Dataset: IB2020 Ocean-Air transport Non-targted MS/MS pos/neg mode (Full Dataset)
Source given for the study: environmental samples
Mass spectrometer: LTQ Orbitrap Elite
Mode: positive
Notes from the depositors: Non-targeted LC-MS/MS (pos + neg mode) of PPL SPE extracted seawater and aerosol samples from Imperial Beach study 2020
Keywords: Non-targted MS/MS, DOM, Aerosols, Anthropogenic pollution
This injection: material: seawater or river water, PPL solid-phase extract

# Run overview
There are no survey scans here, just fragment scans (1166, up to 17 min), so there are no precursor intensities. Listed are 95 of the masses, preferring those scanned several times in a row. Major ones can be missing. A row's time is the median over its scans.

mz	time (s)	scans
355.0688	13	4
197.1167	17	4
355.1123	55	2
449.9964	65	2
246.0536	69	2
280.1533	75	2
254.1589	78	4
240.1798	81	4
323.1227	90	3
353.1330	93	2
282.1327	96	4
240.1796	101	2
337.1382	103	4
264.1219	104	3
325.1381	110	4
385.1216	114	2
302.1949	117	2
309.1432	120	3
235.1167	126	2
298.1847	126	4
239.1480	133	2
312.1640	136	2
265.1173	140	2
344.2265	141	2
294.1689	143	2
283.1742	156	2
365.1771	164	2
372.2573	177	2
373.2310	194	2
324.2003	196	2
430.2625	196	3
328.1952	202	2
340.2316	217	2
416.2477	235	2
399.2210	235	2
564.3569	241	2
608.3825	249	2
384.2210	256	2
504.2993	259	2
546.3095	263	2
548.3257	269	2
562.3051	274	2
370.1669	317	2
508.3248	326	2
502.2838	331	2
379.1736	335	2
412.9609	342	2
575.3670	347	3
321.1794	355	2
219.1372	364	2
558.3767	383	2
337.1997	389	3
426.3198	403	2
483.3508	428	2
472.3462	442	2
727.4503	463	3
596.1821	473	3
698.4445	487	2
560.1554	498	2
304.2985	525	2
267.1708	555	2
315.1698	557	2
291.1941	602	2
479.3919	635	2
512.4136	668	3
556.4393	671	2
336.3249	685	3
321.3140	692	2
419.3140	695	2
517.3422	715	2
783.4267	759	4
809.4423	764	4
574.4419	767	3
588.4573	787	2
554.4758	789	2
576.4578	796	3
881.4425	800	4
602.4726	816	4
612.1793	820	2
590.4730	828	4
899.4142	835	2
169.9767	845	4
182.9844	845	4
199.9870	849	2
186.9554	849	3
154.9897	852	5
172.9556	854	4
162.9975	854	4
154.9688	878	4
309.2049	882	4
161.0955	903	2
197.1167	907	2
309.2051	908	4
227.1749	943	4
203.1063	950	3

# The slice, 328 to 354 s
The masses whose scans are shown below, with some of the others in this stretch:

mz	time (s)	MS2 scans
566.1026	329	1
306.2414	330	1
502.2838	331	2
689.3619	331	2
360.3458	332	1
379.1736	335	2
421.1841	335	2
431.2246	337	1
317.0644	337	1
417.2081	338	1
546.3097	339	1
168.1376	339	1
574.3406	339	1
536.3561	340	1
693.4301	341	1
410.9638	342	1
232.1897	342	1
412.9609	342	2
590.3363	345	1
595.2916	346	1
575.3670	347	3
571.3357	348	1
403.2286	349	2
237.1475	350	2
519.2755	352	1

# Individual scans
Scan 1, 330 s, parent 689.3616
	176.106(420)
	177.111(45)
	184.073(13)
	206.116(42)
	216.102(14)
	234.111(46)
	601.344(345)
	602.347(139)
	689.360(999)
Candidate ion formulas, none certain: C36H53N2O11+, score 0.16.

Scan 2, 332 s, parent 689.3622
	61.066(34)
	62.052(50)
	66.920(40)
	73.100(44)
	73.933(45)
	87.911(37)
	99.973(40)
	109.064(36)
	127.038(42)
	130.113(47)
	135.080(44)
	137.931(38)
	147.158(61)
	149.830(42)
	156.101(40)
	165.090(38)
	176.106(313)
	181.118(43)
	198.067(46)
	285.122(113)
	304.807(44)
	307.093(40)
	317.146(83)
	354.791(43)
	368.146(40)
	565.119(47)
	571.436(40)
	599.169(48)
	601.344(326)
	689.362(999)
Low-mass fragments fit 165.090 C10H13O2+, 156.101 C8H14NO2+, 135.080 C9H11O+, 73.100 C5H13+.

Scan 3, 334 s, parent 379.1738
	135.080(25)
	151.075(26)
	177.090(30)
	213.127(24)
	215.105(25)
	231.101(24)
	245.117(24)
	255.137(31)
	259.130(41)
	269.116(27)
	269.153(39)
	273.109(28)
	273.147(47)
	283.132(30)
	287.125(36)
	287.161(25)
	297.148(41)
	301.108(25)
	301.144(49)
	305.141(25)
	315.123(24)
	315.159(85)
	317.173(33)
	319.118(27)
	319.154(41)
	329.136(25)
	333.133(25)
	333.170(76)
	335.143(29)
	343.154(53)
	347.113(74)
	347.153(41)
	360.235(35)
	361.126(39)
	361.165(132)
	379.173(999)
The ion is C20H27O7+. A better scan would help confirm this.

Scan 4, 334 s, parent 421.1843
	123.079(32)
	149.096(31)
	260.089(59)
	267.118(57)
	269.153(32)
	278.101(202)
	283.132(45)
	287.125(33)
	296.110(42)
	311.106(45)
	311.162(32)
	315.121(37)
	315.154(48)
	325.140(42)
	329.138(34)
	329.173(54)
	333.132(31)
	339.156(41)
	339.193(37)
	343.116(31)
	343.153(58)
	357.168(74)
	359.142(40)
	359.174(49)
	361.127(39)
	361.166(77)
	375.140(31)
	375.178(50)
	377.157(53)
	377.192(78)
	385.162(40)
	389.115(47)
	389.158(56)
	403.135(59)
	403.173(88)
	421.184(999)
Best ion formula, uncertain: C22H29O8+.
Peak assignments: 421.184 = C22H29O8+ (precursor) | 403.173 = C22H27O7+ (H2O lost) | 389.158 = C21H25O7+ (CH4O lost) | 385.162 = C22H25O6+ (2 H2O lost) | 377.157 = C20H25O7+ (C2H4O lost) | 375.178 = C21H27O6+ (CH2O2 lost) | 361.127 = C19H21O7+ (C3H8O lost) | 357.168 = C21H25O5+ (CH2O2 + H2O lost) | 343.153 = C20H23O5+ (C2H6O3 lost) | 343.116 = C19H19O6+ | 339.156 = C21H23O4+ | 329.173 = C20H25O4+ (C2H4O4 lost) | 325.140 = C20H21O4+ | 315.121 = C18H19O5+ | 311.162 = C20H23O3+ | 287.125 = C17H19O4+ | 283.132 = C18H19O3+ | 269.153 = C18H21O2+ | 149.096 = C10H13O+ | 123.079 = C8H11O+

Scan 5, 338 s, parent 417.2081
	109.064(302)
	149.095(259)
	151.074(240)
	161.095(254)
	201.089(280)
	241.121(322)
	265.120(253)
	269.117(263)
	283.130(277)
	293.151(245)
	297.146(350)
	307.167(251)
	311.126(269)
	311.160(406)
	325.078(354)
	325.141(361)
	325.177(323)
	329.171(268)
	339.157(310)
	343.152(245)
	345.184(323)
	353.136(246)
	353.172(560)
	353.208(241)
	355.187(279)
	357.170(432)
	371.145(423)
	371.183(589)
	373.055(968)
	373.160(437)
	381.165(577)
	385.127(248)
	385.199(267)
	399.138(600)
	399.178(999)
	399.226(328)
Low-mass fragments fit 109.064 C7H9O+.

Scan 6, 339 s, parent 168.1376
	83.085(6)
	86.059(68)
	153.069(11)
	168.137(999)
The ion is C10H18NO+.
Peak assignments: 168.137 = C10H18NO+ (precursor) | 86.059 = C4H8NO+ (C6H10 lost) | 83.085 = C6H11+ (C4H7NO lost)

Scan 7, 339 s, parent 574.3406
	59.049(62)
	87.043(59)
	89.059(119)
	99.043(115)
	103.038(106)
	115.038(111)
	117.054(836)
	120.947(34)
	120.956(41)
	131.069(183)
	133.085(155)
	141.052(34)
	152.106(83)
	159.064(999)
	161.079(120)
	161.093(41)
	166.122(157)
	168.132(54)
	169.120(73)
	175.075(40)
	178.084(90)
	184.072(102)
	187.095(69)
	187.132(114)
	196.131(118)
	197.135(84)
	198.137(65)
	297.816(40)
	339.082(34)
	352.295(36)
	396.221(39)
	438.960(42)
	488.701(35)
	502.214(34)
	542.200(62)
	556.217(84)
Best ion formula, uncertain: C25H52NO13+. Likely class: Carboxylic acids and derivatives.
Candidates, with the chance of each: NCCOCCOCCOCCOCCOCCOCCOCCOCCOCCOCCOCCC(=O)O as [M+H]+, p=0.20 | CC(C)(C)OC(=O)COCCOCCOCCOCCOCCOCCOCCOCCOCCC(=O)O as [M+NH4]+, p=0.04 | COC(=O)COCCOCCOCCOCCOCCOCCOCCOCCOCCOCCOCCN as [M+H]+, p=0.04 | not listed, p=0.72
Peak assignments: 196.131 = C11H18NO2+ | 187.132 = C10H19O3+ | 187.095 = C9H15O4+ | 178.084 = C10H12NO2+ | 169.120 = C10H17O2+ | 166.122 = C10H16NO+ | 161.079 = C7H13O4+ | 159.064 = C7H11O4+ | 152.106 = C9H14NO+ | 133.085 = C6H13O3+ | 131.069 = C6H11O3+ | 117.054 = C5H9O3+ | 115.038 = C5H7O3+ | 103.038 = C4H7O3+ | 99.043 = C5H7O2+ | 89.059 = C4H9O2+ | 87.043 = C4H7O2+ | 59.049 = C3H7O+

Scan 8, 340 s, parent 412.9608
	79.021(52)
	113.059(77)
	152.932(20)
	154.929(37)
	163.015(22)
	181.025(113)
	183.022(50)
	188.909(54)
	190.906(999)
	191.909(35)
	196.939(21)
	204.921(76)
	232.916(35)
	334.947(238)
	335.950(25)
Likely inorganic or metal-containing ion.

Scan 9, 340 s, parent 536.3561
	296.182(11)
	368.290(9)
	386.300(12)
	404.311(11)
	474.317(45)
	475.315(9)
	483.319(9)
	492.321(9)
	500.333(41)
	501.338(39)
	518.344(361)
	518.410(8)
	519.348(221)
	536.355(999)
Best ion formula, uncertain: C30H50NO7+.
Peak assignments: 536.355 = C30H50NO7+ (precursor) | 518.344 = C30H48NO6+ (H2O lost) | 500.333 = C30H46NO5+ (2 H2O lost) | 474.317 = C28H44NO5+ (C2H6O2 lost)

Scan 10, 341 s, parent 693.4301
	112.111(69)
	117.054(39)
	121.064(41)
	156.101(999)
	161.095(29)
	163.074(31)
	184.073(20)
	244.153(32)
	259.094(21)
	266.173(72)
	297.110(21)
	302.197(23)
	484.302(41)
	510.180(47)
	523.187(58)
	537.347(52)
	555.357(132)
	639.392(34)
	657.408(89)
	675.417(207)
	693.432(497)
Neutral losses: H2O to 675.417. Low-mass fragments fit 156.101 C8H14NO2+, 112.111 C7H14N+.

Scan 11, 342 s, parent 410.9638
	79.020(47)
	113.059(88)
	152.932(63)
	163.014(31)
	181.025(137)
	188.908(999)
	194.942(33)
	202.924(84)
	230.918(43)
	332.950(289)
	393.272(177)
Likely inorganic or metal-containing ion.

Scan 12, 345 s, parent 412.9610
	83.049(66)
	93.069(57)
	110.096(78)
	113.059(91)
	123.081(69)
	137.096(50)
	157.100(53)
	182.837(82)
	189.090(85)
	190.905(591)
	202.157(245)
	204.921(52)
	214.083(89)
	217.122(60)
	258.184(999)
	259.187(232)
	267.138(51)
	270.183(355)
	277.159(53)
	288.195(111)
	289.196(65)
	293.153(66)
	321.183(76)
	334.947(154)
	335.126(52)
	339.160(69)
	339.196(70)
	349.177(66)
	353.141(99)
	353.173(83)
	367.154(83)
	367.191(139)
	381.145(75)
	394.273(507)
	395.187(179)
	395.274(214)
Likely inorganic or metal-containing ion. A better scan would help confirm this.

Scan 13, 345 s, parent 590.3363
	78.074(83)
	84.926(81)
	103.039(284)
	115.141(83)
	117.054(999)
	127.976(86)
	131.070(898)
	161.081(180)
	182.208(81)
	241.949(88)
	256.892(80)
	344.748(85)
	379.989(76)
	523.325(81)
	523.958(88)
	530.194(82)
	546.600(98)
Low-mass fragments fit 161.081 C8H9N4+, 131.070 C6H11O3+, 117.054 C5H9O3+, 103.039 C4H7O3+.

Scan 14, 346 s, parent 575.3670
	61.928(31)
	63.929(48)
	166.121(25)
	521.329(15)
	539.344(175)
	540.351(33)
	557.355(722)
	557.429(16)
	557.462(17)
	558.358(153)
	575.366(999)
Best ion formula, uncertain: C32H51N2O7+.
Peak assignments: 575.366 = C32H51N2O7+ (precursor) | 557.355 = C32H49N2O6+ (H2O lost) | 539.344 = C32H47N2O5+ (2 H2O lost)

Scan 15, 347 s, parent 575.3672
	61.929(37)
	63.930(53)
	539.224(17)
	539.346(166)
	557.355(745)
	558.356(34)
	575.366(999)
Best ion formula, uncertain: C32H51N2O7+.
Peak assignments: 575.366 = C32H51N2O7+ (precursor) | 557.355 = C32H49N2O6+ (H2O lost) | 539.346 = C32H47N2O5+ (2 H2O lost)

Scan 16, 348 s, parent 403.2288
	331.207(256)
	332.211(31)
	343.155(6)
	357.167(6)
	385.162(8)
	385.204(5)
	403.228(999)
Best ion formula, uncertain: C18H36NaO8+.
Peak assignments: 403.228 = C18H36NaO8+ (precursor) | 331.207 = C15H32NaO6+ (C3H4O2 lost)

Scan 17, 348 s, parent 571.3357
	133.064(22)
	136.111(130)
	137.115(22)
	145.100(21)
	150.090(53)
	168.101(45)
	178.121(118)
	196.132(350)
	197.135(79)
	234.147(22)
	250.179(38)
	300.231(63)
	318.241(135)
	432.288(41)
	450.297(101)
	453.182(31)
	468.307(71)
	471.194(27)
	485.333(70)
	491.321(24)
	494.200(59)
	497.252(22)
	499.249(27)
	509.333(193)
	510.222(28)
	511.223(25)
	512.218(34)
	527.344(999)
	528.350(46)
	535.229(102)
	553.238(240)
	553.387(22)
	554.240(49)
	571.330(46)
Neutral losses: CO2 to 527.344. Low-mass fragments fit 150.090 C9H12NO+, 136.111 C9H14N+. Candidate ion formulas, none certain: C32H47N2O7+, score 0.25.

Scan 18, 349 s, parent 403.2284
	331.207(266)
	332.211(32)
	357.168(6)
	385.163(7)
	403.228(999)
Best ion formula, uncertain: C18H36NaO8+.
Peak assignments: 403.228 = C18H36NaO8+ (precursor) | 331.207 = C15H32NaO6+ (C3H4O2 lost)

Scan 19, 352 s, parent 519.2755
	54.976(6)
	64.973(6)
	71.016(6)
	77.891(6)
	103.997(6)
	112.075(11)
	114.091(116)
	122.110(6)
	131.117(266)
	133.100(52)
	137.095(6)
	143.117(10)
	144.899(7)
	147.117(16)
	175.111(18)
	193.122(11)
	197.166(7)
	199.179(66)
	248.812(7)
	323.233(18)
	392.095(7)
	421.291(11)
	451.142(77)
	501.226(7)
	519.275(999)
Best ion formula, uncertain: C23H44NaO11+. This ion alone may not settle the call.

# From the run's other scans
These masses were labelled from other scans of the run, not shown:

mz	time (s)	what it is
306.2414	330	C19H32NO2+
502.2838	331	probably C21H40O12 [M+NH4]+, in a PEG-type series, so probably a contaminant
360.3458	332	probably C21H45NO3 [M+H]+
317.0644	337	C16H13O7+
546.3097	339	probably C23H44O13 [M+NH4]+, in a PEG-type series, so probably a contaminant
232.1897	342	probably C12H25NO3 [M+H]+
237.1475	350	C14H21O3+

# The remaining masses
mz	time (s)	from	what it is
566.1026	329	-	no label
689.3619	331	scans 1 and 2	no label
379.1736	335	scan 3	probably C20H27O7+
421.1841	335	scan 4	tentatively C22H29O8+
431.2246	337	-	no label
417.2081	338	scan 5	no label
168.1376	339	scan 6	C10H18NO+
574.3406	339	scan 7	tentatively C25H52NO13+
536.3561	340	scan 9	tentatively C30H50NO7+
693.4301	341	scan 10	no label
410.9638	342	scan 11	probably an inorganic or metal-containing ion
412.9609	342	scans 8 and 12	probably an inorganic or metal-containing ion
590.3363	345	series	probably an ethoxylated polymer, one of a series with steps of C2H4O
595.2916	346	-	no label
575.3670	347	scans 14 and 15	tentatively C32H51N2O7+
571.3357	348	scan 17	no label
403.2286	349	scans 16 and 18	tentatively C18H36NaO8+
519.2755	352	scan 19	tentatively C23H44NaO11+